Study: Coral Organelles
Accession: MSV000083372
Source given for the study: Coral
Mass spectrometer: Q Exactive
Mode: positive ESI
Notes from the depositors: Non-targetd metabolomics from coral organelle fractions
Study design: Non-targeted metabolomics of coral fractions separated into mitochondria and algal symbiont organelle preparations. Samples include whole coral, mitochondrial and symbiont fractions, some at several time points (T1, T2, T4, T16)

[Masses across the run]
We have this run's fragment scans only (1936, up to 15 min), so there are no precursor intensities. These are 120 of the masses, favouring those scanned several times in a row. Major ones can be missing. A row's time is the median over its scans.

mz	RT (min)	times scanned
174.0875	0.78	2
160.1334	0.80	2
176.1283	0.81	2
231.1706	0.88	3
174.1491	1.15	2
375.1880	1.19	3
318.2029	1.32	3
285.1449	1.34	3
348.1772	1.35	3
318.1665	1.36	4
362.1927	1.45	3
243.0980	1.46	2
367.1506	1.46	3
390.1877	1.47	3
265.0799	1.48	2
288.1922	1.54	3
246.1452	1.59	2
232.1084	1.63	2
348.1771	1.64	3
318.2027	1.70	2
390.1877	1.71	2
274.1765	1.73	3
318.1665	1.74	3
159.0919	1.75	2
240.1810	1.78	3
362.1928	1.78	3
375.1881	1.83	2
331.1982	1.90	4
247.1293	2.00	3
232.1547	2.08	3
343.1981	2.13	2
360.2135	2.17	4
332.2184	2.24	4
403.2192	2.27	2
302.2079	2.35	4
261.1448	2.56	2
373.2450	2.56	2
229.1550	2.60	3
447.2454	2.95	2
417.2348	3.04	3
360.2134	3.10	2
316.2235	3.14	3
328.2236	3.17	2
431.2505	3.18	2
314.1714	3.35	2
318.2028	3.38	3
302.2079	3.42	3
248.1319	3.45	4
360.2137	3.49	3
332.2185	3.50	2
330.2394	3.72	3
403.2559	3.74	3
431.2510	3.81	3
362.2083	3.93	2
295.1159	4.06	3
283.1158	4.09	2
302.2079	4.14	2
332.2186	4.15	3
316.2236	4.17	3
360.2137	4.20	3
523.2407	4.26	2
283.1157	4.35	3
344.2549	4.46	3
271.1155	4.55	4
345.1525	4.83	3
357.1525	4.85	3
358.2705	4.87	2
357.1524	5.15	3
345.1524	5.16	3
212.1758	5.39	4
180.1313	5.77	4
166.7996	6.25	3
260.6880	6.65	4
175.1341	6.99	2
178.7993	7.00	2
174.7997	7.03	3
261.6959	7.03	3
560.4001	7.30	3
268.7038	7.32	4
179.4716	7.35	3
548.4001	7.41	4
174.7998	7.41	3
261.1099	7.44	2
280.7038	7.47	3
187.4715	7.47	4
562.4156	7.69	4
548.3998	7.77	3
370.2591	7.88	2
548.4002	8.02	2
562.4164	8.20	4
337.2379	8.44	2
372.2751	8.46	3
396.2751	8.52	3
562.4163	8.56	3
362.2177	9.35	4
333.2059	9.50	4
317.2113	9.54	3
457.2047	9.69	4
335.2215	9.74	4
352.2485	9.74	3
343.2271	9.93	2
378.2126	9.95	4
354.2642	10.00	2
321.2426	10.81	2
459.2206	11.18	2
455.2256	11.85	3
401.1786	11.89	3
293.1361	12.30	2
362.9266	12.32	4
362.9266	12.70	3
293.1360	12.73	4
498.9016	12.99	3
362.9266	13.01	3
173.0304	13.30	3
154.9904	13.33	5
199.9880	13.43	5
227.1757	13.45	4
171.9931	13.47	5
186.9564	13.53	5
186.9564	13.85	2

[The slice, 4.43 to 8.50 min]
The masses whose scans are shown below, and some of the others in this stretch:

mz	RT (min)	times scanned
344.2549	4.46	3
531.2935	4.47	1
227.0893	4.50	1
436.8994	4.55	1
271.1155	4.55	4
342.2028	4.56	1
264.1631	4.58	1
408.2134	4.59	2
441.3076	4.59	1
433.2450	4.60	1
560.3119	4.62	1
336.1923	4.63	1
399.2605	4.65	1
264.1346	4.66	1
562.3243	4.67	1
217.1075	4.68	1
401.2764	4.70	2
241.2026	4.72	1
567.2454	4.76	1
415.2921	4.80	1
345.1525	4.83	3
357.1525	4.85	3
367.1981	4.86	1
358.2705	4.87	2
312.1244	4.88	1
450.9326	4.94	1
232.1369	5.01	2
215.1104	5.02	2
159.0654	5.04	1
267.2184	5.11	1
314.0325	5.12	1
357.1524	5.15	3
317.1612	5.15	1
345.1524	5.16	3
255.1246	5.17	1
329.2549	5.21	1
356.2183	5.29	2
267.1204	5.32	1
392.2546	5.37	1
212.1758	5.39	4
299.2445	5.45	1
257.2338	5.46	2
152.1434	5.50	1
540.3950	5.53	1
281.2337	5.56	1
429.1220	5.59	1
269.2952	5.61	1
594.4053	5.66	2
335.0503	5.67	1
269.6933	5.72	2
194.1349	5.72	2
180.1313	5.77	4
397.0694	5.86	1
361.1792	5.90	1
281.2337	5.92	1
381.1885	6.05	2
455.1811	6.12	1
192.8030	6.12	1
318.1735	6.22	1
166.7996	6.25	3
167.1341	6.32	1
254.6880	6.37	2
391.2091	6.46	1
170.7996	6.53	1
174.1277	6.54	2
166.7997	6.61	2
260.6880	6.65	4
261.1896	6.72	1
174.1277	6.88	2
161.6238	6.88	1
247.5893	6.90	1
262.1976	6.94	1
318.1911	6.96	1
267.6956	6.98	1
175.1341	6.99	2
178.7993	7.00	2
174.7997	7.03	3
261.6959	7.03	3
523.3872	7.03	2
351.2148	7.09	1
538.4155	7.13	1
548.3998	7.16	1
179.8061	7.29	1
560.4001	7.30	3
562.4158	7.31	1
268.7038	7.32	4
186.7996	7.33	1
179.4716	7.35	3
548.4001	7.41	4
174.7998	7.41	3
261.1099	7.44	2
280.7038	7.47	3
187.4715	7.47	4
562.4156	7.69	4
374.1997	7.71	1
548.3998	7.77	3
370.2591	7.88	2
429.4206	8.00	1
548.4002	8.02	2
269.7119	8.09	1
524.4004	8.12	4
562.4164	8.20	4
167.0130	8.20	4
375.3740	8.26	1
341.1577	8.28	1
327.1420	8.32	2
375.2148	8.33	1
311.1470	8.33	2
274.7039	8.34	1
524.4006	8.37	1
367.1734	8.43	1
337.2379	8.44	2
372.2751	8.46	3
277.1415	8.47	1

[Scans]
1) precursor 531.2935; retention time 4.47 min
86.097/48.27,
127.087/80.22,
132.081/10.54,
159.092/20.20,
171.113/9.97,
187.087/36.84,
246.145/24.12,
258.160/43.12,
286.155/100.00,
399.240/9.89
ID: Likely formula C26H38N6O6 ([M+H]+, ion C26H39N6O6+). Confidence 1.00. Class: Polypeptides.
Peak assignments:
- 399.240: C22H31N4O3+
- 286.155: C16H20N3O2+
- 258.160: C15H20N3O+
- 246.145: C10H20N3O4+
- 187.087: C11H11N2O+
- 171.113: C8H15N2O2+
- 159.092: C10H11N2+
- 132.081: C9H10N+
- 127.087: C6H11N2O+
- 86.097: C5H12N+

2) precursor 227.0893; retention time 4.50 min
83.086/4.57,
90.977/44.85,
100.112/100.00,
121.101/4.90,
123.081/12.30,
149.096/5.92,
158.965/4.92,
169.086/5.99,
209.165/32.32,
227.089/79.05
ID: No annotation.

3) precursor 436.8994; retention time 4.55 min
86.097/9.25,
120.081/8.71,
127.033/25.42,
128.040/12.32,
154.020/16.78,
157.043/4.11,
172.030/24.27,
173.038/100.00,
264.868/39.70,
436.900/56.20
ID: By mass alone: 120.081 C8H10N+, 86.097 C5H12N+.

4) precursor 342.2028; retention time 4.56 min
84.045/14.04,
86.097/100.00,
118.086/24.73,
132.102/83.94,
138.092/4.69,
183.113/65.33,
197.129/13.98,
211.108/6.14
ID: Likely formula C16H27N3O5 ([M+H]+, ion C16H28N3O5+). Confidence 0.82. Class: Carboxylic acids and derivatives.
Possible structures for C16H27N3O5 [M+H]+ (probability):
- CC(C)CC(NC(=O)C(NC(=O)C1CCC(=O)N1)C(C)C)C(=O)O (in silico): 9%
- CCC(C)C(NC(=O)C(NC(=O)C1CCC(=O)N1)C(C)C)C(=O)O (in silico): 4%
- not listed: 87%
Peak assignments:
- 211.108: C10H15N2O3+
- 197.129: C10H17N2O2+
- 183.113: C9H15N2O2+
- 138.092: C8H12NO+
- 132.102: C6H14NO2+
- 118.086: C5H12NO2+
- 86.097: C5H12N+
- 84.045: C4H6NO+

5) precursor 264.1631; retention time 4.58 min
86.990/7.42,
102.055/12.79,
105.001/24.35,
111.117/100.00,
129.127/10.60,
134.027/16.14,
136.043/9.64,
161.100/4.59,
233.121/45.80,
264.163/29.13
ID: Likely formula C12H25NO3S ([M+H]+, ion C12H26NO3S+). Confidence 0.87. Class: Carboxylic acids and derivatives.
Peak assignments:
- 264.163: C12H26NO3S+ (precursor)
- 233.121: C11H21O3S+ (CH5N lost)
- 161.100: C8H17OS+
- 136.043: C4H10NO2S+
- 134.027: C4H8NO2S+
- 129.127: C8H17O+
- 111.117: C8H15+
- 105.001: C3H5O2S+
- 102.055: C4H8NO2+
- 86.990: C3H3OS+

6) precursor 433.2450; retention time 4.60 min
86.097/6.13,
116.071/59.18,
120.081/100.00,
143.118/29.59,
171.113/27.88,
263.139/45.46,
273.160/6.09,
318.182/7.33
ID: Likely formula C22H32N4O5 ([M+H]+, ion C22H33N4O5+). Confidence 1.00.
Possible structures for C22H32N4O5 [M+H]+ (probability):
- CC(C)CC(NC(=O)CN)C(=O)NC(Cc1ccccc1)C(=O)N1CCCC1C(=O)O (in silico): 9%
- CCC(C)C(NC(=O)CN)C(=O)NC(Cc1ccccc1)C(=O)N1CCCC1C(=O)O (in silico): 5%
- not listed: 86%
Peak assignments:
- 318.182: C17H24N3O3+
- 273.160: C16H21N2O2+
- 263.139: C14H19N2O3+
- 171.113: C8H15N2O2+
- 143.118: C7H15N2O+
- 120.081: C8H10N+
- 116.071: C5H10NO2+
- 86.097: C5H12N+

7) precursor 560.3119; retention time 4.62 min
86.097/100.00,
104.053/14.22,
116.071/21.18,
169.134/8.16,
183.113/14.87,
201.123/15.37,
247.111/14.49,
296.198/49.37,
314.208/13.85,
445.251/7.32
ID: Likely formula C25H45N5O7S ([M+H]+, ion C25H46N5O7S+). Confidence 0.95. Class: Carboxylic acids and derivatives.
Peak assignments:
- 314.208: C15H28N3O4+
- 296.198: C15H26N3O3+
- 201.123: C9H17N2O3+
- 183.113: C9H15N2O2+
- 169.134: C9H17N2O+
- 116.071: C5H10NO2+
- 104.053: C4H10NS+
- 86.097: C5H12N+

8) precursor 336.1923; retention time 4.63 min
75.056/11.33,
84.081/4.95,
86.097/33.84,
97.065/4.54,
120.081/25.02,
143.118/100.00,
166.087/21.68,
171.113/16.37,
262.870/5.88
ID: Likely formula C17H25N3O4 ([M+H]+, ion C17H26N3O4+). Confidence 0.98.
Possible structures for C17H25N3O4 [M+H]+ (probability):
- Gly-Leu-Phe, CC(C)CC(NC(=O)CN)C(=O)NC(Cc1ccccc1)C(=O)O: 15%
- Leu-Gly-Phe, CC(C)CC(N)C(=O)NCC(=O)NC(Cc1ccccc1)C(=O)O: 5%
- Val-Ala-Phe, CC(NC(=O)C(N)C(C)C)C(=O)NC(Cc1ccccc1)C(=O)O: 4%
- not listed: 76%
Peak assignments:
- 171.113: C8H15N2O2+
- 166.087: C9H12NO2+
- 143.118: C7H15N2O+
- 120.081: C8H10N+
- 97.065: C6H9O+
- 86.097: C5H12N+
- 84.081: C5H10N+
- 75.056: C2H7N2O+

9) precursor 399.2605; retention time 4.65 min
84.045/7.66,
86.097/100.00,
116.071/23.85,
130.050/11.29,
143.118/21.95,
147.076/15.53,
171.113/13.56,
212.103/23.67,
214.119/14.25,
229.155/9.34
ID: Likely formula C19H34N4O5 ([M+H]+, ion C19H35N4O5+). Confidence 0.99.
Peak assignments:
- 229.155: C11H21N2O3+
- 214.119: C9H16N3O3+
- 212.103: C9H14N3O3+
- 171.113: C8H15N2O2+
- 147.076: C5H11N2O3+
- 143.118: C7H15N2O+
- 130.050: C5H8NO3+
- 116.071: C5H10NO2+
- 86.097: C5H12N+
- 84.045: C4H6NO+

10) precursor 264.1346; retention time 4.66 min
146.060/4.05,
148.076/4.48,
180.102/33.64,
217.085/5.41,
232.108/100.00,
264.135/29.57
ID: Likely formula C13H17N3O3 ([M+H]+, ion C13H18N3O3+). Confidence 0.90.
Peak assignments:
- 264.135: C13H18N3O3+ (precursor)
- 232.108: C12H14N3O2+ (CH4O lost)
- 180.102: C10H14NO2+ (C3H4N2O lost)
- 148.076: C9H10NO+
- 146.060: C9H8NO+

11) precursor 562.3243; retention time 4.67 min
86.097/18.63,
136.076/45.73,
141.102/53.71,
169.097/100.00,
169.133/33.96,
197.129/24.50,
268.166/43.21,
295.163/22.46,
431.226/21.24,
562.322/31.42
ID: Likely formula C28H43N5O7 ([M+H]+, ion C28H44N5O7+). Confidence 0.99. Class: Polypeptides.
Peak assignments:
- 562.322: C28H44N5O7+ (precursor)
- 268.166: C13H22N3O3+
- 197.129: C10H17N2O2+
- 169.133: C9H17N2O+
- 169.097: C8H13N2O2+
- 141.102: C7H13N2O+
- 136.076: C8H10NO+
- 86.097: C5H12N+

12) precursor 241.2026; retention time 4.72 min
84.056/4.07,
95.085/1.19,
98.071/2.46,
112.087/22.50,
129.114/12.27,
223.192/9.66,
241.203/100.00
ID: Likely formula C12H24N4O ([M+H]+, ion C12H25N4O+). Confidence 0.78.
Peak assignments:
- 241.203: C12H25N4O+ (precursor)
- 223.192: C12H23N4+ (H2O lost)
- 129.114: C5H13N4+
- 112.087: C5H10N3+
- 98.071: C4H8N3+
- 95.085: C7H11+
- 84.056: C3H6N3+

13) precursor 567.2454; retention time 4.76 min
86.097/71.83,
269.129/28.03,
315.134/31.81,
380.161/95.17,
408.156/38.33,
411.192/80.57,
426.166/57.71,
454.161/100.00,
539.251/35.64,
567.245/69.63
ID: Likely formula C29H34N4O8 ([M+H]+, ion C29H35N4O8+). Confidence 0.98. Class: Carboxylic acids and derivatives.
Peak assignments:
- 567.245: C29H35N4O8+ (precursor)
- 539.251: C28H35N4O7+ (CO lost)
- 454.161: C23H24N3O7+
- 426.166: C22H24N3O6+
- 411.192: C23H27N2O5+
- 408.156: C22H22N3O5+
- 380.161: C21H22N3O4+
- 315.134: C17H19N2O4+
- 269.129: C16H17N2O2+
- 86.097: C5H12N+

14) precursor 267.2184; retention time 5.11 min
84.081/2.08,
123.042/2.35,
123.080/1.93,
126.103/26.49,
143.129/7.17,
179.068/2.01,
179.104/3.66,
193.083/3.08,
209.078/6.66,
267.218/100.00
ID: Ranked ion formulas (unconfirmed): C14H27N4O+, score 0.58. Top candidate: [M+H]+ of C14H26N4O. Under C14H27N4O+: fragments: 143.129 C6H15N4+, 126.103 C6H12N3+, 123.080 C8H11O+, 84.081 C5H10N+.

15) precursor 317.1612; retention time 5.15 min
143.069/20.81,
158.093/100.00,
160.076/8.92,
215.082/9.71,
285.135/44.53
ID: Mass differences fit CH4O to 285.135. Ranked ion formulas (unconfirmed): C16H21N4O3+, score 0.85. Top candidate: [M+H]+ of C16H20N4O3. Under C16H21N4O3+: fragments: 285.135 C15H17N4O2+, 215.082 C12H11N2O2+, 160.076 C10H10NO+, 158.093 C6H12N3O2+.

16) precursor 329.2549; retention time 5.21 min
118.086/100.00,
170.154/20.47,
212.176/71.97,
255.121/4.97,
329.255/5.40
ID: Ranked ion formulas (unconfirmed): C16H33N4O3+, score 0.69. Top candidate: [M+H]+ of C16H32N4O3. Under C16H33N4O3+: fragments: 212.176 C11H22N3O+, 170.154 C10H20NO+, 118.086 C5H12NO2+.

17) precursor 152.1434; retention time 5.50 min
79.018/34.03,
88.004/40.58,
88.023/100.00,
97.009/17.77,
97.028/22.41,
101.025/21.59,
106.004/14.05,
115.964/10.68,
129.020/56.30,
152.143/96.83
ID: Ion formula probably C10H18N+. Some main peaks are unassigned, so the spectrum may be mixed.

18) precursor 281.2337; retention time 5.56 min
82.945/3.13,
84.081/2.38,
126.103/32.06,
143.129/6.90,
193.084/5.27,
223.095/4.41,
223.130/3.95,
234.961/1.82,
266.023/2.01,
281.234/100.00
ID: By mass alone: 143.129 C6H15N4+, 126.103 C6H12N3+, 84.081 C5H10N+.

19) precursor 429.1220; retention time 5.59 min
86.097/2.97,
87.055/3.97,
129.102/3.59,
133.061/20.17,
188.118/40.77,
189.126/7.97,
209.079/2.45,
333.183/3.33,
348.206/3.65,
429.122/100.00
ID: By mass alone: 129.102 C6H13N2O+, 87.055 C3H7N2O+, 86.097 C5H12N+.

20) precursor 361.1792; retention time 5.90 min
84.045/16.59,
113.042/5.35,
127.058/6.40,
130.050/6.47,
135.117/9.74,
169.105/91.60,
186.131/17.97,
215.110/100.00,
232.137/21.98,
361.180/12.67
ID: Ion formula probably C16H29N2O5S+. Confidence 0.51.
Peak assignments:
- 361.180: C16H29N2O5S+ (precursor)
- 232.137: C11H22NO2S+
- 215.110: C11H19O2S+
- 186.131: C10H20NS+
- 169.105: C10H17S+
- 135.117: C10H15+
- 130.050: C5H8NO3+
- 127.058: C7H11S+
- 113.042: C6H9S+
- 84.045: C4H6NO+

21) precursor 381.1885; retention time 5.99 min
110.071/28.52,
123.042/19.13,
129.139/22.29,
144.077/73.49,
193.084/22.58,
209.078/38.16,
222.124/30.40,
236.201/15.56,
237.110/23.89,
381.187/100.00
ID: Ion formula probably C18H30NaO7+. A better scan would help confirm this.

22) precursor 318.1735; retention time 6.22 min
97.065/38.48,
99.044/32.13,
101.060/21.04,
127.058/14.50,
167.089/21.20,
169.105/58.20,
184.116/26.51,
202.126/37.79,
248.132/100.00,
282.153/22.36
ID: Likely formula C15H27NO4S ([M+H]+, ion C15H28NO4S+). Confidence 0.84. Class: Carboxylic acids and derivatives.
Peak assignments:
- 282.153: C15H24NO2S+ (2 H2O lost)
- 248.132: C11H22NO3S+ (C4H6O lost)
- 202.126: C10H20NOS+
- 184.116: C10H18NS+
- 169.105: C10H17S+
- 167.089: C10H15S+
- 127.058: C7H11S+
- 101.060: C5H9O2+
- 99.044: C5H7O2+
- 97.065: C6H9O+

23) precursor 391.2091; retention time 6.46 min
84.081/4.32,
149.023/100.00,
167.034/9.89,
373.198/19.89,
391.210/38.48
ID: Ion formula probably C20H32NaO6+. Confidence 0.67.
Peak assignments:
- 391.210: C20H32NaO6+ (precursor)
- 373.198: C20H30NaO5+ (H2O lost)
- 167.034: C8H7O4+
- 149.023: C8H5O3+

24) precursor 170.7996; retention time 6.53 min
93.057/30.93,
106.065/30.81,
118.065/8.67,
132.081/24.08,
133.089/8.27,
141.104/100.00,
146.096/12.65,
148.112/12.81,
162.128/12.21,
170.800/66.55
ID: Not annotated.

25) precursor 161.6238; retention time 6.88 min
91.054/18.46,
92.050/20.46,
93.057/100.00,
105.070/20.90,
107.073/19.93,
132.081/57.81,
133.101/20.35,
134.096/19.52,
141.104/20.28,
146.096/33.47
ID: No confident match or formula.

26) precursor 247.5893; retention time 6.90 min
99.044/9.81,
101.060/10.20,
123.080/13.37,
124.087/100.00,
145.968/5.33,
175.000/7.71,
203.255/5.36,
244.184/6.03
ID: Unassigned.

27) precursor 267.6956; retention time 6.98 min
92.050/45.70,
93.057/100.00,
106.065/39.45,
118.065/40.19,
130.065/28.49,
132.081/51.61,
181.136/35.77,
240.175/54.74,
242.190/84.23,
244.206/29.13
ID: No annotation.

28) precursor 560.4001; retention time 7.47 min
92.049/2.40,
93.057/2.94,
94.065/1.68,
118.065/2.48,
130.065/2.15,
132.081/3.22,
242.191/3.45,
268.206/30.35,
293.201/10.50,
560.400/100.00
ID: By mass alone: 132.081 C9H10N+, 130.065 C9H8N+, 118.065 C8H8N+, 94.065 C6H8N+, 92.049 C6H6N+.

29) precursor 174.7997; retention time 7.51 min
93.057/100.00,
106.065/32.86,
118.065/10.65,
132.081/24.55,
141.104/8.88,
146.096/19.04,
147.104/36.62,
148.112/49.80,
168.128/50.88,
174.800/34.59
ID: No confident match or formula.

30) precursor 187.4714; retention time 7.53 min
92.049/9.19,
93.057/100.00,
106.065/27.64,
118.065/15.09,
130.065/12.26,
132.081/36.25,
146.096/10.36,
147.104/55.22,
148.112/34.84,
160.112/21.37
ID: Unassigned.

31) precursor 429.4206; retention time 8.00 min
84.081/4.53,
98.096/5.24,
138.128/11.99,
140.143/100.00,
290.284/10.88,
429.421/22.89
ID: Tentatively CC(C)=CCNCCCCN(CC=C(C)C)CC1C(C)=CCC2C(C)(C)CCCC12C or a related isomer (C29H52N2, [M+H]+). Confidence 0.51.
Possible structures for C29H52N2 [M+H]+ (probability):
- CC(C)=CCNCCCCN(CC=C(C)C)CC1C(C)=CCC2C(C)(C)CCCC12C: 25%
- not listed: 75%
Peak assignments:
- 429.421: C29H53N2+ (precursor)
- 290.284: C20H36N+
- 140.143: C9H18N+
- 138.128: C9H16N+
- 98.096: C6H12N+
- 84.081: C5H10N+

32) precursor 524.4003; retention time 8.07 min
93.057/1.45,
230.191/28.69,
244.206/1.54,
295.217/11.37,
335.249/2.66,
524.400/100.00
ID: Ion formula probably C36H50N3+. Confidence 0.79. Class: Pyridines and derivatives.
Possible structures for C36H50N3 [M]+ (probability):
- C(=CCc1cccnc1)CCCCCCCC[n+]1cccc(CCCCCCC=CCCc2cccnc2)c1: 12%
- not listed: 88%
Peak assignments:
- 524.400: C36H50N3+ (precursor)
- 335.249: C23H31N2+
- 295.217: C20H27N2+
- 244.206: C17H26N+
- 230.191: C16H24N+

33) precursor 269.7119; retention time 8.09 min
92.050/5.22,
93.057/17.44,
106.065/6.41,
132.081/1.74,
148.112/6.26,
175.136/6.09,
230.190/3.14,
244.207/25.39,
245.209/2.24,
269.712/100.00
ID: No annotation.

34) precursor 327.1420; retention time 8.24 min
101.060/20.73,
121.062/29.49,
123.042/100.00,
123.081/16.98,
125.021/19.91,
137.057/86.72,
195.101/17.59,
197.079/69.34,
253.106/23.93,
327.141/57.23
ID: Likely formula C14H24O7 ([M+Na]+, ion C14H24NaO7+). Confidence 0.73.
Peak assignments:
- 327.141: C14H24NaO7+ (precursor)
- 253.106: C11H18NaO5+ (C3H6O2 lost)
- 197.079: C8H14NaO4+
- 137.057: C6H10NaO2+
- 125.021: C4H6NaO3+
- 123.081: C8H11O+
- 123.042: C5H8NaO2+
- 121.062: C6H10NaO+
- 101.060: C5H9O2+

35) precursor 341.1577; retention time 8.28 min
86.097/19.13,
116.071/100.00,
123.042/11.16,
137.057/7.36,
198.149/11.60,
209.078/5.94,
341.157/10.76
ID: By mass alone: 116.071 C5H10NO2+, 86.097 C5H12N+. Often a marker: 86.097 (leucine or isoleucine immonium); isomers are possible.

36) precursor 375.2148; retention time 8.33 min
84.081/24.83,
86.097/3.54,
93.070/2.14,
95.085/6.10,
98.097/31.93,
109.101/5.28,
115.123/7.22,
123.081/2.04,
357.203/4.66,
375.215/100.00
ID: Mass differences fit H2O to 357.203. Ranked ion formulas (unconfirmed): C18H27N6O3+, score 0.63. Top candidate: [M+H]+ of C18H26N6O3. Under C18H27N6O3+: peaks explained: 357.203 C18H25N6O2+, 123.081 C8H11O+, 115.123 C6H15N2+, 109.101 C8H13+, 98.097 C6H12N+, 95.085 C7H11+, 93.070 C7H9+, 86.097 C5H12N+, 84.081 C5H10N+.

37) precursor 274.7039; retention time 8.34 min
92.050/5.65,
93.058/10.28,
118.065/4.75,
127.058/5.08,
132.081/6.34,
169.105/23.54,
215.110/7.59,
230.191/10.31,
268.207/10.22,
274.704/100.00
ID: Not annotated.

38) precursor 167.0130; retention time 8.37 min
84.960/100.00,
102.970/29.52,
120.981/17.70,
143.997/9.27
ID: Likely inorganic or metal-containing ion. Confidence 0.80.

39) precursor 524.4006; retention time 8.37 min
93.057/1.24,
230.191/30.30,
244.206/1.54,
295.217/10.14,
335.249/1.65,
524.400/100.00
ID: Ion formula probably C36H50N3+. Confidence 0.79. Class: Pyridines and derivatives.
Possible structures for C36H50N3 [M]+ (probability):
- C(=CCc1cccnc1)CCCCCCCC[n+]1cccc(CCCCCCC=CCCc2cccnc2)c1: 12%
- not listed: 88%
Peak assignments:
- 524.400: C36H50N3+ (precursor)
- 335.249: C23H31N2+
- 295.217: C20H27N2+
- 244.206: C17H26N+
- 230.191: C16H24N+

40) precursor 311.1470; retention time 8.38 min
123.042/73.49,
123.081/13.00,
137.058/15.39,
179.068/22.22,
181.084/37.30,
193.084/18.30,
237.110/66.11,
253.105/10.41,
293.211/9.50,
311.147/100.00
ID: Likely formula C14H24O6 ([M+Na]+, ion C14H24NaO6+). Confidence 0.86.
Peak assignments:
- 311.147: C14H24NaO6+ (precursor)
- 253.105: C11H18NaO5+ (C3H6O lost)
- 237.110: C11H18NaO4+ (C3H6O2 lost)
- 193.084: C9H14NaO3+
- 181.084: C8H14NaO3+
- 179.068: C8H12NaO3+
- 137.058: C6H10NaO2+
- 123.081: C8H11O+
- 123.042: C5H8NaO2+

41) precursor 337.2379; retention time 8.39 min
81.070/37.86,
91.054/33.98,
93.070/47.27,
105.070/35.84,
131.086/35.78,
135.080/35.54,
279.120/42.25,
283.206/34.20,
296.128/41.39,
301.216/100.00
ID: Likely formula C20H32O4 ([M+H]+, ion C20H33O4+). Confidence 0.85.
Peak assignments:
- 301.216: C20H29O2+ (2 H2O lost)
- 283.206: C20H27O+ (3 H2O lost)
- 135.080: C9H11O+
- 131.086: C10H11+
- 105.070: C8H9+
- 93.070: C7H9+
- 91.054: C7H7+
- 81.070: C6H9+

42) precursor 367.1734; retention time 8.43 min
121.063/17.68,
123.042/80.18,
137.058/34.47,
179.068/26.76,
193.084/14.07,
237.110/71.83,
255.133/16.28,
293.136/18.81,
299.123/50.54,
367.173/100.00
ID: Likely formula C17H28O7 ([M+Na]+, ion C17H28NaO7+). Confidence 0.81.
Peak assignments:
- 367.173: C17H28NaO7+ (precursor)
- 293.136: C14H22NaO5+ (C3H6O2 lost)
- 237.110: C11H18NaO4+
- 193.084: C9H14NaO3+
- 179.068: C8H12NaO3+
- 137.058: C6H10NaO2+
- 123.042: C5H8NaO2+
- 121.063: C6H10NaO+

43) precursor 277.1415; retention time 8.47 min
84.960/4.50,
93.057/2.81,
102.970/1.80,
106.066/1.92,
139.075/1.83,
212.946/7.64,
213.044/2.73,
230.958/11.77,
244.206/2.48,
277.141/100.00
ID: Ion formula C14H22NaO4+; adduct and structure open. Another ion of the same compound would help confirm this.

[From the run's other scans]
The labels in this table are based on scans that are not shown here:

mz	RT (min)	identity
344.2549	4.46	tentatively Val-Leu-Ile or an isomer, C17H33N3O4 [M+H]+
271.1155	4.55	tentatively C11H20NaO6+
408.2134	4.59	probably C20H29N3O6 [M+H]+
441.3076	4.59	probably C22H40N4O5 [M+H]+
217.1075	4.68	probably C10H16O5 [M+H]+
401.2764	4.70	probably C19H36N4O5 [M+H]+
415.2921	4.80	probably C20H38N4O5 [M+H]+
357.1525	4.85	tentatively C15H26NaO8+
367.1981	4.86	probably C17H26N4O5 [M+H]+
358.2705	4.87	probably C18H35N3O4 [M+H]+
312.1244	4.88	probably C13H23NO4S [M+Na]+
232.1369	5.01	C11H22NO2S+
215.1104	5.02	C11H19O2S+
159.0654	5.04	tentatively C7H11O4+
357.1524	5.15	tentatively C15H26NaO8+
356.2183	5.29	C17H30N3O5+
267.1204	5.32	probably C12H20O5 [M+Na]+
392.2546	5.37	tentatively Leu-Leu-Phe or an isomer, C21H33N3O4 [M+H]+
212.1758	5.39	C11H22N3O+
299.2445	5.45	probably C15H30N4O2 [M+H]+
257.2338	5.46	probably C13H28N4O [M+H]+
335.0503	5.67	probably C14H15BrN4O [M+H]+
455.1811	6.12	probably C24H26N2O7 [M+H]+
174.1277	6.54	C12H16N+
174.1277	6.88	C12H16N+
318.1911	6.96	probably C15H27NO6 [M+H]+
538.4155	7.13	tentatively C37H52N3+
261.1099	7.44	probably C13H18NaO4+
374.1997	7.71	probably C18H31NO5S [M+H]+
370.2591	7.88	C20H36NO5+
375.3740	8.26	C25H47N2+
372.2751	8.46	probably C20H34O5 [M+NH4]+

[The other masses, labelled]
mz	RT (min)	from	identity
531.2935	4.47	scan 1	probably C26H38N6O6 [M+H]+
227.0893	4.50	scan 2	no label
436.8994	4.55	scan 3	no label
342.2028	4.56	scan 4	probably C16H27N3O5 [M+H]+
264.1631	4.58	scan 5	probably C12H25NO3S [M+H]+
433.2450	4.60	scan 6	probably C22H32N4O5 [M+H]+
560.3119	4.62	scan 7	probably C25H45N5O7S [M+H]+
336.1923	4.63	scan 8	probably C17H25N3O4 [M+H]+
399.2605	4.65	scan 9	probably C19H34N4O5 [M+H]+
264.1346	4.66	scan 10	probably C13H17N3O3 [M+H]+
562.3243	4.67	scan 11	probably C28H43N5O7 [M+H]+
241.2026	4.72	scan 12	probably C12H24N4O [M+H]+
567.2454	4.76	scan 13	probably C29H34N4O8 [M+H]+
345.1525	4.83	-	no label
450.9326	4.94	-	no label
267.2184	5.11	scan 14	no label
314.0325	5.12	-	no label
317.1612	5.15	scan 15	no label
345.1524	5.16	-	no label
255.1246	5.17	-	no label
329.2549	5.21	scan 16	no label
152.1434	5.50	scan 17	tentatively C10H18N+ (the spectrum may be mixed)
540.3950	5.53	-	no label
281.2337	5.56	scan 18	no label
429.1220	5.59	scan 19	no label
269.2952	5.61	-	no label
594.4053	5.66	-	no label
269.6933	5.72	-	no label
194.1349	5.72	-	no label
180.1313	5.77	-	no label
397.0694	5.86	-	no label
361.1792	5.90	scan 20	tentatively C16H29N2O5S+
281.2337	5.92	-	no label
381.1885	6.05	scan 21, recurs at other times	tentatively C18H30NaO7+ (perhaps background, or a peak's tail)
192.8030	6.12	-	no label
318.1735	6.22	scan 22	probably C15H27NO4S [M+H]+
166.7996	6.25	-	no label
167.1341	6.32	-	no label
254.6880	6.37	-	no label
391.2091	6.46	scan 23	tentatively C20H32NaO6+
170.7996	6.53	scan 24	no label
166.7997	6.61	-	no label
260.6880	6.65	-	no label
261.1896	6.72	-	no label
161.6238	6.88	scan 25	no label
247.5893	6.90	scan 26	no label
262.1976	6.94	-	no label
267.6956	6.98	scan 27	no label
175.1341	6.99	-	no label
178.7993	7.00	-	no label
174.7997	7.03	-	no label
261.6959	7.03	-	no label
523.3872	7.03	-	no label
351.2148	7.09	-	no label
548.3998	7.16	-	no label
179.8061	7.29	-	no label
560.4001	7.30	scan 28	no label
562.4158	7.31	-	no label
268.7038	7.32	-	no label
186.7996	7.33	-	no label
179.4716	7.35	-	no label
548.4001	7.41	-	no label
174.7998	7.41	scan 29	no label
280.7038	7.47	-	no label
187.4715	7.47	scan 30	no label
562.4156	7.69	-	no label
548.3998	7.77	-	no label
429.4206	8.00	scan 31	tentatively CC(C)=CCNCCCCN(CC=C(C)C)CC1C(C)=CCC2C(C)(C)CCCC12C or an isomer, C29H52N2 [M+H]+
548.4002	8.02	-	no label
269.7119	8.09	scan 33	no label
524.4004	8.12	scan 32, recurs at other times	tentatively C36H50N3+ (perhaps background, or a peak's tail)
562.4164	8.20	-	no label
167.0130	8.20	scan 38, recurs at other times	probably an inorganic or metal-containing ion (perhaps background, or a peak's tail)
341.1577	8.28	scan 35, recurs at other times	no label (perhaps background, or a peak's tail)
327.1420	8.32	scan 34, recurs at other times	probably C14H24O7 [M+Na]+ (perhaps background, or a peak's tail)
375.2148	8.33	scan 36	no label
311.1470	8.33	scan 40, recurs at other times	probably C14H24O6 [M+Na]+ (perhaps background, or a peak's tail)
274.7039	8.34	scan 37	no label
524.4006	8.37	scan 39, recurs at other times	tentatively C36H50N3+ (perhaps background, or a peak's tail)
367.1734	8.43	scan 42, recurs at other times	probably C17H28O7 [M+Na]+ (perhaps background, or a peak's tail)
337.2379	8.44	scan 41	probably C20H32O4 [M+H]+
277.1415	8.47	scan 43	probably C14H22NaO4+